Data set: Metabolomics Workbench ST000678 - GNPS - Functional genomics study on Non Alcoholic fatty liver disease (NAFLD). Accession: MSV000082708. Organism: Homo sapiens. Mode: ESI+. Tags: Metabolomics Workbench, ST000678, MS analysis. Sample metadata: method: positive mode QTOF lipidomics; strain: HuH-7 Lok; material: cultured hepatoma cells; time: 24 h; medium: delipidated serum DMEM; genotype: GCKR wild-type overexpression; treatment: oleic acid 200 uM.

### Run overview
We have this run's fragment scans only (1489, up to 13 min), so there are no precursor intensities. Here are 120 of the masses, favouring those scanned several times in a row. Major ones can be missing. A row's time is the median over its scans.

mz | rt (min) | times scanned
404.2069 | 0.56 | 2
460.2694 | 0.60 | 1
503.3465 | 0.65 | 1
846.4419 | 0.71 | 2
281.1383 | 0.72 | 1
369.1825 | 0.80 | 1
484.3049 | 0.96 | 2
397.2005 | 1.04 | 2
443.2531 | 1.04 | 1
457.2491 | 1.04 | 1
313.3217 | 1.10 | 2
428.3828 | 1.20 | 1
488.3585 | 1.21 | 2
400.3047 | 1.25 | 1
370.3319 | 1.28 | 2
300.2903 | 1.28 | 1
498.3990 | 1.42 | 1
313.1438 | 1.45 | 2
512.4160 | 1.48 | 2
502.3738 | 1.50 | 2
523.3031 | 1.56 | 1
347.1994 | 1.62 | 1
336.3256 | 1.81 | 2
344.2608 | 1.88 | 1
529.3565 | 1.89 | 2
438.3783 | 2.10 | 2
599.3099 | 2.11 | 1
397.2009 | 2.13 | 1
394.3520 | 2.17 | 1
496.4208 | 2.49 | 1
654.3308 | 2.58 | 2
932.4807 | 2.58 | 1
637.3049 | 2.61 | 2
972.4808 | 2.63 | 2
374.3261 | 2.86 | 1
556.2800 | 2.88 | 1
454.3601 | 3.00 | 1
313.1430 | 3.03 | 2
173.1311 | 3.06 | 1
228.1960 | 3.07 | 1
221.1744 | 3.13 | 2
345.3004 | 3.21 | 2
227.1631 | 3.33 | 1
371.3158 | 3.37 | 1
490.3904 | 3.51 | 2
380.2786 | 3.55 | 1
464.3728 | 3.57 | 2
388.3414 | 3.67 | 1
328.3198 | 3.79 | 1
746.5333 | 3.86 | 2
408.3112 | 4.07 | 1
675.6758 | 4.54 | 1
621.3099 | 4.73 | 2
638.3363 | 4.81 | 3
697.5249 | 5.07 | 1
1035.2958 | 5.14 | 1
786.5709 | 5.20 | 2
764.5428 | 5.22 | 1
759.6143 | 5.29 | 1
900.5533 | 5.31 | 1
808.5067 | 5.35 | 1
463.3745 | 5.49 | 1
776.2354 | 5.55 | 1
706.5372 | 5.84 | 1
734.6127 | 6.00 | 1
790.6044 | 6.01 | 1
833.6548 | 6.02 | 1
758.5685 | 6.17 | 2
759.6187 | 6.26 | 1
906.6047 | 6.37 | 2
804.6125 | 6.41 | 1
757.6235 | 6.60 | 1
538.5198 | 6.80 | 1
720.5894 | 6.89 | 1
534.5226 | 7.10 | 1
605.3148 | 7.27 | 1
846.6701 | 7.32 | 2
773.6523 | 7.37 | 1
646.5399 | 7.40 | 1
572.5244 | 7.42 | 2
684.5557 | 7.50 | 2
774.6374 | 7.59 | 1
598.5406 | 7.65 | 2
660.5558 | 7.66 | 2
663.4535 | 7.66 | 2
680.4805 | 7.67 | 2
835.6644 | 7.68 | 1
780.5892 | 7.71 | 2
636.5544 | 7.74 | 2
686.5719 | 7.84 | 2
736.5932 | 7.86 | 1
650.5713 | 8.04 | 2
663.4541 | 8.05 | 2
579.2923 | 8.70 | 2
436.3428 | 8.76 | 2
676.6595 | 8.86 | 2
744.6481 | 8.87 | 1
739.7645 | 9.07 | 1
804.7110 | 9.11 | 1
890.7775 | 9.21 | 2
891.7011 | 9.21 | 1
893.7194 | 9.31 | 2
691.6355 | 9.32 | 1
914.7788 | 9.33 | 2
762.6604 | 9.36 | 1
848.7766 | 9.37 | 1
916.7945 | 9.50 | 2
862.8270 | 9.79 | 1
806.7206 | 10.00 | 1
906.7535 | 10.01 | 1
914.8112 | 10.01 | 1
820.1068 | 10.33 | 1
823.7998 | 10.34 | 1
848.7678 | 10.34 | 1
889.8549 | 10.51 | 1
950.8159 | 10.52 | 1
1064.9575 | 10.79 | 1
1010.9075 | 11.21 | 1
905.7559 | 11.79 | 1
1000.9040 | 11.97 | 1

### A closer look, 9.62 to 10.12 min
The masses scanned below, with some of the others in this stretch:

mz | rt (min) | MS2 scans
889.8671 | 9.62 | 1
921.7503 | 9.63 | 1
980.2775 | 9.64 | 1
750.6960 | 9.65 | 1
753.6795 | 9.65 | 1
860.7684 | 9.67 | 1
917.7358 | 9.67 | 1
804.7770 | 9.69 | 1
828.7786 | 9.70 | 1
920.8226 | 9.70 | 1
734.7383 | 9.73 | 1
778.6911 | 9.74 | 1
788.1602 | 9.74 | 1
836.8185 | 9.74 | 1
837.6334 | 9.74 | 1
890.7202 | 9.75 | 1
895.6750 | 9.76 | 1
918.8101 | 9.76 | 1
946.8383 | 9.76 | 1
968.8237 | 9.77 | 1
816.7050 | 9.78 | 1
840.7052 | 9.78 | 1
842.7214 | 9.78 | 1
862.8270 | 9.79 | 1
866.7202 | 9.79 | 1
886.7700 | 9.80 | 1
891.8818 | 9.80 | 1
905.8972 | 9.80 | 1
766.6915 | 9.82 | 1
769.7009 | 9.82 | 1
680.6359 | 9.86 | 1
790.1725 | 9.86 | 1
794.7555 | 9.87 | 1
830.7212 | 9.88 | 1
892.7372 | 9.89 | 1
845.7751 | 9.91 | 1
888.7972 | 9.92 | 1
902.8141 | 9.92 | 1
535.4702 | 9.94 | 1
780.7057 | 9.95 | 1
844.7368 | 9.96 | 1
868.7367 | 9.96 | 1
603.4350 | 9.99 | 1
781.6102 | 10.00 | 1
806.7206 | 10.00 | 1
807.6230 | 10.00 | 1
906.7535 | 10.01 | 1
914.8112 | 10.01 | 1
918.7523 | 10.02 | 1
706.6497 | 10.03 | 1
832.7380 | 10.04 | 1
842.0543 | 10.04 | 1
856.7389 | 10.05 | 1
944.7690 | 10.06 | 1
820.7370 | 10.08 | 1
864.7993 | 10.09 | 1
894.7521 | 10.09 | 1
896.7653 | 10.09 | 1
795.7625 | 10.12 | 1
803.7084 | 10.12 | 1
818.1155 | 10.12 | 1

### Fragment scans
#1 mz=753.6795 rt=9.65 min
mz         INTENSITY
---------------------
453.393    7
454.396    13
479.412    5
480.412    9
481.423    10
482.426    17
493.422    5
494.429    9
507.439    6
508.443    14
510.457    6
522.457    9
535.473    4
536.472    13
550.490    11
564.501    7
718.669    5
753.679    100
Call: Best ion formula, uncertain: C46H90NO6+. The selected precursor is its M+1 isotope peak.

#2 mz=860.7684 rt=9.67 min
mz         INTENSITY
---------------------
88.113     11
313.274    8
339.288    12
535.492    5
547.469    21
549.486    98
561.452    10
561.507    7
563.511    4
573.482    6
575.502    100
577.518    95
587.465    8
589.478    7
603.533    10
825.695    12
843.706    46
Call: Composition C54H102NO6+; not identified further. Confidence 0.99. Likely class: Glycerolipids.
Peak assignments: 313.274 C19H37O3+; 339.288 C21H39O3+; 547.469 C35H63O4+; 549.486 C35H65O4+; 561.452 C35H61O5+; 561.507 C33H69O6+; 575.502 C37H67O4+; 577.518 C37H69O4+; 603.533 C39H71O4+

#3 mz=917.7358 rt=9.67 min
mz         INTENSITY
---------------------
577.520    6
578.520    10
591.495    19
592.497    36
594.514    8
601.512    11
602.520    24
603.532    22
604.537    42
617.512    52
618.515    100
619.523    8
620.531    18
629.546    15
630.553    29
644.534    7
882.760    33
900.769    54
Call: Best ion formula, uncertain: C59H98NO6+. The selected precursor is its M+1 isotope peak.

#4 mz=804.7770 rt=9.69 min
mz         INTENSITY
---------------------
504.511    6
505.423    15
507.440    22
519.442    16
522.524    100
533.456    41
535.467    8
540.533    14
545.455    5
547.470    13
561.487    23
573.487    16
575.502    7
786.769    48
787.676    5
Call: Best ion formula, uncertain: C52H102NO4+. Confidence 0.53.
Candidates for C52H101NO4 [M+H]+, with the chance of each: CCCCCCCCC=CCCCCCCCC(=O)OCC(NC(=O)CCCCCCCCCCCCCCC)C(O)CCCCCCCCCCCCCCC (in silico): 0.14; something else: 0.86
Peak assignments: 504.511 C34H66NO+; 507.440 C32H59O4+; 522.524 C34H68NO2+; 540.533 C34H70NO3+; 786.769 C52H100NO3+ loss of H2O

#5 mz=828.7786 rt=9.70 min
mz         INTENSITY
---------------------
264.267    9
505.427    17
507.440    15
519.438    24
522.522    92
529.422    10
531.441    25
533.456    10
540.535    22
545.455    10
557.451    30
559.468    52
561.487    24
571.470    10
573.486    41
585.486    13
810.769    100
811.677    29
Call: C54H102NO4+; most likely C54H101NO4 as [M+H]+. No structure assigned. Confidence 0.74.
Candidates for C54H101NO4 [M+H]+, with the chance of each: CCCCCCCCC=CCCCCCCCC(=O)NC(COC(=O)CCCCCCCC=CCCCCCCCC)C(O)C=CCCCCCCCCCCCCC: 0.10; something else: 0.90
Peak assignments: 264.267 C18H34N+; 505.427 C32H57O4+; 507.440 C32H59O4+; 519.438 C33H59O4+; 522.522 C34H68NO2+; 531.441 C34H59O4+; 533.456 C34H61O4+; 540.535 C34H70NO3+; 545.455 C35H61O4+; 559.468 C36H63O4+; 561.487 C36H65O4+; 573.486 C37H65O4+; 810.769 C54H100NO3+ loss of H2O

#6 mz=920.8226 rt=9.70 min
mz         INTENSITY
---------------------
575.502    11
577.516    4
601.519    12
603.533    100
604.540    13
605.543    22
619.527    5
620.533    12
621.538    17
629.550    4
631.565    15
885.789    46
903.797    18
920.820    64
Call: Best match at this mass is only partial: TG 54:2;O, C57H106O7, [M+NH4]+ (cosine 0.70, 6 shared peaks). Precursor loses NH3 to 903.797, H2O + NH3 to 885.789.

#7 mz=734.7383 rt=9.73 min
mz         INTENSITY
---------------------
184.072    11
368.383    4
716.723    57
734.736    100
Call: A weak lead: Cer 48:1;O2, C48H95NO3, [M+H]+. Confidence 0.58.
Peak assignments: 716.723 C48H94NO2+ loss of H2O; 734.736 C48H96NO3+ (precursor)

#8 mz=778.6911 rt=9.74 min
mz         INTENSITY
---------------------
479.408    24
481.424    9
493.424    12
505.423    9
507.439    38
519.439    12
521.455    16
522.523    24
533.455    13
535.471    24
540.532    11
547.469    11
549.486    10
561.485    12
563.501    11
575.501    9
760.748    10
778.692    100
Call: Composition C48H92NO6+; not identified further. Confidence 1.00. Likely class: Glycerolipids.
Peak assignments: 479.408 C30H55O4+; 481.424 C30H57O4+; 493.424 C31H57O4+; 505.423 C32H57O4+; 507.439 C32H59O4+; 519.439 C33H59O4+; 521.455 C33H61O4+; 522.523 C34H68NO2+; 533.455 C34H61O4+; 535.471 C34H63O4+; 540.532 C34H70NO3+; 547.469 C35H63O4+; 549.486 C35H65O4+; 561.485 C36H65O4+; 563.501 C36H67O4+; 575.501 C37H67O4+; 778.692 C48H92NO6+ (precursor)

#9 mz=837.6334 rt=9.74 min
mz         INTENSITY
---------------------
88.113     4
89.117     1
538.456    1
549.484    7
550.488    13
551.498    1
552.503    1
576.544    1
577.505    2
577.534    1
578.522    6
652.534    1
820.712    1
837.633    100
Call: Best ion formula, uncertain: C51H90KO6+.
Peak assignments: 550.488 C37H67K+•; 551.498 C37H68K+; 578.522 C39H71K+•; 837.633 C51H90KO6+ (precursor)

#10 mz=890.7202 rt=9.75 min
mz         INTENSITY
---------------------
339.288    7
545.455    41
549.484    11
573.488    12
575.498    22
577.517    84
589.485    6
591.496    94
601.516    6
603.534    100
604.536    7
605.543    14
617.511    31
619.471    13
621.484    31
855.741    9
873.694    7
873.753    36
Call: Lipid: TG 54:9 (C57H92O6, [M+NH4]+). Only the total of carbons and double bonds is known.
Peak assignments: 339.288 C21H39O3+; 545.455 C35H61O4+; 549.484 C35H65O4+; 573.488 C37H65O4+; 577.517 C37H69O4+; 589.485 C37H65O5+; 591.496 C37H67O5+; 601.516 C39H69O4+; 603.534 C39H71O4+; 617.511 C39H69O5+; 619.471 C41H63O4+; 621.484 C41H65O4+; 873.694 C57H93O6+ loss of NH3

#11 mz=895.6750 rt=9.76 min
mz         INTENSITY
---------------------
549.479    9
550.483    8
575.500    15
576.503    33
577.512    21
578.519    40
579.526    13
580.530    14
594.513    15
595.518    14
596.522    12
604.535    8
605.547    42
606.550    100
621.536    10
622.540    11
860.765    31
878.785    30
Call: Comes out with scan 10, and together they fit one molecule, C57H92O6, as [M+NH4]+ there and [M+Na]+ here. So this ion is probably C57H92NaO6+.

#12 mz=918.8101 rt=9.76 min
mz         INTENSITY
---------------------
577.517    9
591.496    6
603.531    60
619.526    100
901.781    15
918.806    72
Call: Best ion formula, uncertain: C57H108NO7+.
Peak assignments: 577.517 C37H69O4+; 591.496 C37H67O5+; 603.531 C39H71O4+; 619.526 C39H71O5+; 901.781 C57H105O7+ loss of NH3; 918.806 C57H108NO7+ (precursor)

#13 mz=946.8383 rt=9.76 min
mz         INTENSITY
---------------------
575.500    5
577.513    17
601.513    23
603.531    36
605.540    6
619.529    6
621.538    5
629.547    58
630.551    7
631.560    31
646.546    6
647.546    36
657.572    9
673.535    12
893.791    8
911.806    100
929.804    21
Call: Best ion formula, uncertain: C59H112NO7+. Confidence 0.81. Likely class: Glycerolipids.
Peak assignments: 575.500 C37H67O4+; 603.531 C39H71O4+; 619.529 C39H71O5+; 629.547 C41H73O4+; 647.546 C40H73NO5+•; 893.791 C59H105O5+ loss of 2 H2O + NH3; 911.806 C59H107O6+ loss of H2O + NH3

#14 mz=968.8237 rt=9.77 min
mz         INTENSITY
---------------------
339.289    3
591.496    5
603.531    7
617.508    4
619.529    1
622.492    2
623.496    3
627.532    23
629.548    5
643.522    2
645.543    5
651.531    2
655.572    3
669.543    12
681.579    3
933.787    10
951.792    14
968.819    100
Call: Best ion formula, uncertain: C59H111NNaO7+. Another ion of the same compound would help confirm this. Confidence 0.79.
Peak assignments: 617.508 C37H70NaO5+; 651.531 C41H72NaO4+; 669.543 C41H74NaO5+; 681.579 C43H78NaO4+; 951.792 C59H108NaO7+ loss of NH3; 968.819 C59H111NNaO7+ (precursor)

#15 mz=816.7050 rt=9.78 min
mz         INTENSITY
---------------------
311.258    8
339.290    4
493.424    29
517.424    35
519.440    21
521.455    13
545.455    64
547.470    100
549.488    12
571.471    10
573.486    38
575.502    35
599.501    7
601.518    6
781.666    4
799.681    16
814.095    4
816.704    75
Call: [M+NH4]+ of TG 48:4, C51H90O6 (rule-based lipid annotation).
Peak assignments: 311.258 C19H35O3+; 339.290 C21H39O3+; 493.424 C31H57O4+; 517.424 C33H57O4+; 519.440 C33H59O4+; 521.455 C33H61O4+; 545.455 C35H61O4+; 547.470 C35H63O4+; 549.488 C35H65O4+; 571.471 C37H63O4+; 573.486 C37H65O4+; 575.502 C37H67O4+; 599.501 C39H67O4+; 601.518 C39H69O4+; 781.666 C51H89O5+ loss of H2O + NH3; 799.681 C51H91O6+ loss of NH3; 816.704 C51H94NO6+ (precursor)

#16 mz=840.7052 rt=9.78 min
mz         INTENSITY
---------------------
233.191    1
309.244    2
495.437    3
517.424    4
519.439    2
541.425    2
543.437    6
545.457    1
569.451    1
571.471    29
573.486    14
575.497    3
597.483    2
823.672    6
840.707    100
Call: Composition C53H94NO6+; not identified further. Confidence 0.98. Likely class: Glycerolipids.
Peak assignments: 233.191 C16H25O+; 309.244 C19H33O3+; 517.424 C33H57O4+; 519.439 C33H59O4+; 541.425 C35H57O4+; 545.457 C35H61O4+; 571.471 C37H63O4+; 573.486 C37H65O4+; 597.483 C39H65O4+; 840.707 C53H94NO6+ (precursor)

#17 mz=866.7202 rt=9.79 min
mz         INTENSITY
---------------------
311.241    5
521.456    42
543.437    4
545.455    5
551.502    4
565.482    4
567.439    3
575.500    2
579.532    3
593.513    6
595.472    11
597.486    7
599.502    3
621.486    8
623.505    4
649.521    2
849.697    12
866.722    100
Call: [M+NH4]+ of TG 52:7, C55H92O6 (rule-based lipid annotation).
Peak assignments: 521.456 C33H61O4+; 543.437 C35H59O4+; 545.455 C35H61O4+; 551.502 C35H67O4+; 565.482 C35H65O5+; 567.439 C37H59O4+; 575.500 C37H67O4+; 579.532 C37H71O4+; 593.513 C37H69O5+; 595.472 C39H63O4+; 597.486 C39H65O4+; 599.502 C39H67O4+; 621.486 C41H65O4+; 623.505 C41H67O4+; 649.521 C43H69O4+; 849.697 C55H93O6+ loss of NH3; 866.722 C55H96NO6+ (precursor)

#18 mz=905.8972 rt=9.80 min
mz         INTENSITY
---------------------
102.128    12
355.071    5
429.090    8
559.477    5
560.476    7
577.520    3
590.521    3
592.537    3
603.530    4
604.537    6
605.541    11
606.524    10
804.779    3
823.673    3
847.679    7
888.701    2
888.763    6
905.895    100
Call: Small ions: 102.128 C6H16N+.

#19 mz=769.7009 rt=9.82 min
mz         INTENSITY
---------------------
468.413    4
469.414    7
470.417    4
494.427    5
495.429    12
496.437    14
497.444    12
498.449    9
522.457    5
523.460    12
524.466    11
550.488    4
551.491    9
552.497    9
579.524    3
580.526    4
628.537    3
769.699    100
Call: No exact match. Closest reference: TG 44:0 ([M+NH4]+ 768.7076), shifted by +0.9952 (+N -CH). (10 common, 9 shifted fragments) That gives C46H89NO6 ([M+NH4]+). The link is tentative.
Peak assignments: 580.526 C36H70NO4+; 769.699 C46H93N2O6+ (precursor)

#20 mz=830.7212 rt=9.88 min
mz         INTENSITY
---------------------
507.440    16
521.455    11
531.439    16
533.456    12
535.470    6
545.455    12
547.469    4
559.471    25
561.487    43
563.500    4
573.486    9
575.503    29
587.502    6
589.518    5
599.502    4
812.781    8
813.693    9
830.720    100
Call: [M+NH4]+ of TG 49:4, C52H92O6 (rule-based lipid annotation).
Peak assignments: 507.440 C32H59O4+; 521.455 C33H61O4+; 531.439 C34H59O4+; 533.456 C34H61O4+; 535.470 C34H63O4+; 545.455 C35H61O4+; 547.469 C35H63O4+; 559.471 C36H63O4+; 561.487 C36H65O4+; 563.500 C36H67O4+; 573.486 C37H65O4+; 575.503 C37H67O4+; 587.502 C38H67O4+; 589.518 C38H69O4+; 599.502 C39H67O4+; 813.693 C52H93O6+ loss of NH3; 830.720 C52H96NO6+ (precursor)

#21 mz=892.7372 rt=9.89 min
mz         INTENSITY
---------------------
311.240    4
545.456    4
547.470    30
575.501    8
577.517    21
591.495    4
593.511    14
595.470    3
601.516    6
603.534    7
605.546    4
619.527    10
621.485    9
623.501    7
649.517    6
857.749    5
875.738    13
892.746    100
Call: Composition C57H98NO6+; not identified further. Confidence 0.98. Likely class: Glycerolipids.
Peak assignments: 545.456 C35H61O4+; 547.470 C35H63O4+; 575.501 C37H67O4+; 577.517 C37H69O4+; 591.495 C37H67O5+; 593.511 C37H69O5+; 595.470 C39H63O4+; 601.516 C39H69O4+; 603.534 C39H71O4+; 605.546 C39H73O4+; 619.527 C39H71O5+; 621.485 C41H65O4+; 623.501 C41H67O4+; 649.517 C43H69O4+; 875.738 C57H97NO5+•; 892.746 C57H98NO6+ (precursor)

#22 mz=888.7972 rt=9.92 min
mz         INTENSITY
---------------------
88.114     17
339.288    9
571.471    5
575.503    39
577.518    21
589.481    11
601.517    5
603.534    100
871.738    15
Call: Best ion formula, uncertain: C56H106NO6+. Confidence 0.54.
Peak assignments: 339.288 C21H39O3+; 575.503 C37H67O4+; 577.518 C37H69O4+; 589.481 C37H65O5+; 601.517 C39H69O4+; 603.534 C39H71O4+

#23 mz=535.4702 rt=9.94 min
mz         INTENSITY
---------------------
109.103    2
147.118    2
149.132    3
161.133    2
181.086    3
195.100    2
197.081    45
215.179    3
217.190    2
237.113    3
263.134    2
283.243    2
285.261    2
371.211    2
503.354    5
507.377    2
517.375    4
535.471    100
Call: Formula candidates: C34H63O4+ 0.57. Top candidate: [M+H]+ of C34H62O4. If C34H63O4+: fragment formulas: 283.243 C21H31+, 215.179 C16H23+, 197.081 C10H13O4+, 195.100 C11H15O3+, 181.086 C10H13O3+, 161.133 C12H17+, 149.132 C11H17+, 147.118 C11H15+.

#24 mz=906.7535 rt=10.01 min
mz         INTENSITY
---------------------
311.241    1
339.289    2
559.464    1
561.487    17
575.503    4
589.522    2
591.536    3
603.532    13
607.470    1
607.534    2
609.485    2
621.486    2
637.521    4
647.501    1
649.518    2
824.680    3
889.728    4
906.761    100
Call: Composition C58H100NO6+; not identified further. Confidence 0.97. Likely class: Glycerolipids.
Peak assignments: 339.289 C21H39O3+; 561.487 C36H65O4+; 575.503 C37H67O4+; 591.536 C38H71O4+; 603.532 C39H71O4+; 607.470 C40H63O4+; 609.485 C40H65O4+; 621.486 C41H65O4+; 637.521 C42H69O4+; 647.501 C43H67O4+; 649.518 C43H69O4+; 824.680 C52H90NO6+ loss of C6H10; 889.728 C58H97O6+ loss of NH3; 906.761 C58H100NO6+ (precursor)

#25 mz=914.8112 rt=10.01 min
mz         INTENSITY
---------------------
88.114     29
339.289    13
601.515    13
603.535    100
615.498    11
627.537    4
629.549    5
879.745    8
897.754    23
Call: Composition C58H108NO6+; not identified further. Confidence 0.99. Likely class: Glycerolipids.
Peak assignments: 339.289 C21H39O3+; 601.515 C39H69O4+; 603.535 C39H71O4+; 615.498 C39H67O5+; 627.537 C41H71O4+; 629.549 C41H73O4+

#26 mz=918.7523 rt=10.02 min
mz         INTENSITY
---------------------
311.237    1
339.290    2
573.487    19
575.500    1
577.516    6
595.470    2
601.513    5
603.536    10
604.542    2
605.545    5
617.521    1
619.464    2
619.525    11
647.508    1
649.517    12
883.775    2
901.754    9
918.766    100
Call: Composition C57H101NNaO6+; not identified further. Another ion of the same compound would help confirm this. Confidence 0.94.
Peak assignments: 311.237 C22H31O+; 339.290 C21H39O3+; 601.513 C37H70NaO4+; 605.545 C37H74NaO4+; 901.754 C57H100NNaO5+•

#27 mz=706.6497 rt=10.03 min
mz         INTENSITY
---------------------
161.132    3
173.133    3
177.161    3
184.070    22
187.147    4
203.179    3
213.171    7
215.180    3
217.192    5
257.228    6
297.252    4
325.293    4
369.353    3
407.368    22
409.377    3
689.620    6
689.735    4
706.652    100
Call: Small ions: 173.133 C13H17+, 161.132 C12H17+.

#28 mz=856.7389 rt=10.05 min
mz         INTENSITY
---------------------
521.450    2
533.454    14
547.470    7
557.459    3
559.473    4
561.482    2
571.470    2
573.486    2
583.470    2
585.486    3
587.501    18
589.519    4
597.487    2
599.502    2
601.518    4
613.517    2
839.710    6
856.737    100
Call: Level 3: TG 51:5 | C54H94O6 | [M+NH4]+.
Peak assignments: 533.454 C34H61O4+; 547.470 C35H63O4+; 557.459 C36H61O4+; 559.473 C36H63O4+; 571.470 C37H63O4+; 573.486 C37H65O4+; 583.470 C38H63O4+; 585.486 C38H65O4+; 587.501 C38H67O4+; 589.519 C38H69O4+; 597.487 C39H65O4+; 599.502 C39H67O4+; 601.518 C39H69O4+; 613.517 C40H69O4+; 839.710 C54H95O6+ loss of NH3; 856.737 C54H98NO6+ (precursor)

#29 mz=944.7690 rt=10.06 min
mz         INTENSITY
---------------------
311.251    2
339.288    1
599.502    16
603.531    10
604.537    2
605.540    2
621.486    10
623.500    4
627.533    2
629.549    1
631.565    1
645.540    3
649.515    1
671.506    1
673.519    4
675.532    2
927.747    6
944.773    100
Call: Lipid: TG 58:10 (C61H98O6, [M+NH4]+).
Peak assignments: 339.288 C21H39O3+; 599.502 C39H67O4+; 603.531 C39H71O4+; 605.540 C38H71NO4+•; 621.486 C41H65O4+; 623.500 C41H67O4+; 627.533 C41H71O4+; 629.549 C41H73O4+; 631.565 C41H75O4+; 645.540 C41H73O5+; 649.515 C43H69O4+; 671.506 C45H67O4+; 673.519 C45H69O4+; 675.532 C45H71O4+; 927.747 C61H99O6+ loss of NH3; 944.773 C61H102NO6+ (precursor)

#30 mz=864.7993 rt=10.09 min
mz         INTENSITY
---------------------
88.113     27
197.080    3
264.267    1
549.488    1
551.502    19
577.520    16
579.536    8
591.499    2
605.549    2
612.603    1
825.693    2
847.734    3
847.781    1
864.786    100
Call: Composition C54H106NO6+; not identified further. Confidence 0.98. Likely class: Glycerolipids.
Peak assignments: 197.080 C10H13O4+; 264.267 C18H34N+; 549.488 C35H65O4+; 551.502 C35H67O4+; 577.520 C37H69O4+; 579.536 C37H71O4+; 605.549 C39H73O4+; 847.781 C54H103O6+ loss of NH3

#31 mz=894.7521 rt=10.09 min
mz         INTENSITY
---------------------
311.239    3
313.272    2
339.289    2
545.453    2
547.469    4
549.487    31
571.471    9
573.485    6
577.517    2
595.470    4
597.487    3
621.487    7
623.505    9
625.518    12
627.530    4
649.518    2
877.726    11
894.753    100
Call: triacylglycerol; TG 54:7; C57H96O6; [M+NH4]+.
Peak assignments: 311.239 C22H31O+; 313.272 C19H37O3+; 339.289 C21H39O3+; 545.453 C35H61O4+; 547.469 C35H63O4+; 549.487 C35H65O4+; 571.471 C37H63O4+; 573.485 C37H65O4+; 577.517 C37H69O4+; 595.470 C39H63O4+; 597.487 C39H65O4+; 621.487 C41H65O4+; 623.505 C41H67O4+; 625.518 C41H69O4+; 627.530 C41H71O4+; 649.518 C43H69O4+; 877.726 C57H97O6+ loss of NH3; 894.753 C57H100NO6+ (precursor)

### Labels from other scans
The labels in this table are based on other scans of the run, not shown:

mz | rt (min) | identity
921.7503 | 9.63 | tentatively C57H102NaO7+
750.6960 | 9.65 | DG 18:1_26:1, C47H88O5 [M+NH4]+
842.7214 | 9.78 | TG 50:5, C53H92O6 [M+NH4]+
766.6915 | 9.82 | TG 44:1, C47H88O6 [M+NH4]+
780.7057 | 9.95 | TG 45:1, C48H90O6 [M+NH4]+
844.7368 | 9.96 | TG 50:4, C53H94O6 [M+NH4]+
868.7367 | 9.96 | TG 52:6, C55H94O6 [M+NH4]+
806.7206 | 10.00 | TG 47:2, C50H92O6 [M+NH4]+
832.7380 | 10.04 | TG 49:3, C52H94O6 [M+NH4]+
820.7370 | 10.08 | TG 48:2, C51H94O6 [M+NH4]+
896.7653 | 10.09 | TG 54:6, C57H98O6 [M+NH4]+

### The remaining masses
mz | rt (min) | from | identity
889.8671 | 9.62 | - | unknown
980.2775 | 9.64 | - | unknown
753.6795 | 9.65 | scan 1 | perhaps an isotope peak of C46H90NO6+
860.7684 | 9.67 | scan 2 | C54H102NO6+
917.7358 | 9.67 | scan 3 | perhaps an isotope peak of C59H98NO6+
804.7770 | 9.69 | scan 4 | tentatively C52H102NO4+
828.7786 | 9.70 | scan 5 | probably C54H101NO4 [M+H]+
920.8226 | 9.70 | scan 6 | unknown
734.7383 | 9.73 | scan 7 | tentatively Cer 48:1;O2, C48H95NO3 [M+H]+
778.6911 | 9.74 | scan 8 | C48H92NO6+
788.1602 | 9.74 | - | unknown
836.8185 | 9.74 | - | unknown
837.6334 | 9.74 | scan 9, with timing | probably [M+K]+ of the molecule that gives 816.7050 (TG 48:4)
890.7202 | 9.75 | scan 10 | TG 54:9, C57H92O6 [M+NH4]+
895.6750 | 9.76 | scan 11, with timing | probably [M+Na]+ of the molecule that gives 890.7202 (TG 54:9)
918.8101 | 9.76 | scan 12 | tentatively C57H108NO7+
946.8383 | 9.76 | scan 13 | tentatively C59H112NO7+
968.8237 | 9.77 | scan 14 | tentatively C59H111NNaO7+
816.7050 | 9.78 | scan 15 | TG 48:4, C51H90O6 [M+NH4]+
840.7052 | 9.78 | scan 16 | C53H94NO6+
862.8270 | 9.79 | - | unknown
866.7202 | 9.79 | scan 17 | TG 52:7, C55H92O6 [M+NH4]+
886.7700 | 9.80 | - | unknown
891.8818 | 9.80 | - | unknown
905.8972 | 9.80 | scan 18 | unknown
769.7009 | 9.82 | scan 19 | probably C46H89NO6 [M+NH4]+
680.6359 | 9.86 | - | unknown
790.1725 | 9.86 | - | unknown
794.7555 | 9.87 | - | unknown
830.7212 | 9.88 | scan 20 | TG 49:4, C52H92O6 [M+NH4]+
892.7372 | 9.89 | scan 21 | C57H98NO6+
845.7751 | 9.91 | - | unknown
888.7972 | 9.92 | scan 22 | tentatively C56H106NO6+
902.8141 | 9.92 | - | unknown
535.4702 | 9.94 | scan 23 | unknown
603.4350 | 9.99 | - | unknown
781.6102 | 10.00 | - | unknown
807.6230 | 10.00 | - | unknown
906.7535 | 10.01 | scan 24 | C58H100NO6+
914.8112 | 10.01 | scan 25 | C58H108NO6+
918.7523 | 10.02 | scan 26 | probably C57H101NNaO6+
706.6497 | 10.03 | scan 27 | unknown
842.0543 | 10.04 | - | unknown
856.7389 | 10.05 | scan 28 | TG 51:5, C54H94O6 [M+NH4]+
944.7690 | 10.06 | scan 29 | TG 58:10, C61H98O6 [M+NH4]+
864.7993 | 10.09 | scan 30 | C54H106NO6+
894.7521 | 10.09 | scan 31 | TG 54:7, C57H96O6 [M+NH4]+
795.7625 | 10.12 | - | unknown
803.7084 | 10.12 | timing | probably [M+H]+ of the molecule that gives 820.7370 (TG 48:2)
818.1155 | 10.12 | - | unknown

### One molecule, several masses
- At 9.75 min, 2 masses probably come from one molecule, TG 54:9 (C57H92O6): 890.7202 [M+NH4]+ and 895.6750 [M+Na]+.
- At 9.78 min, 2 masses probably come from one molecule, TG 48:4 (C51H90O6): 816.7050 [M+NH4]+ and 837.6334 [M+K]+.
- At 10.08 min, 2 masses probably come from one molecule, TG 48:2 (C51H94O6): 820.7370 [M+NH4]+ and 803.7084 [M+H]+.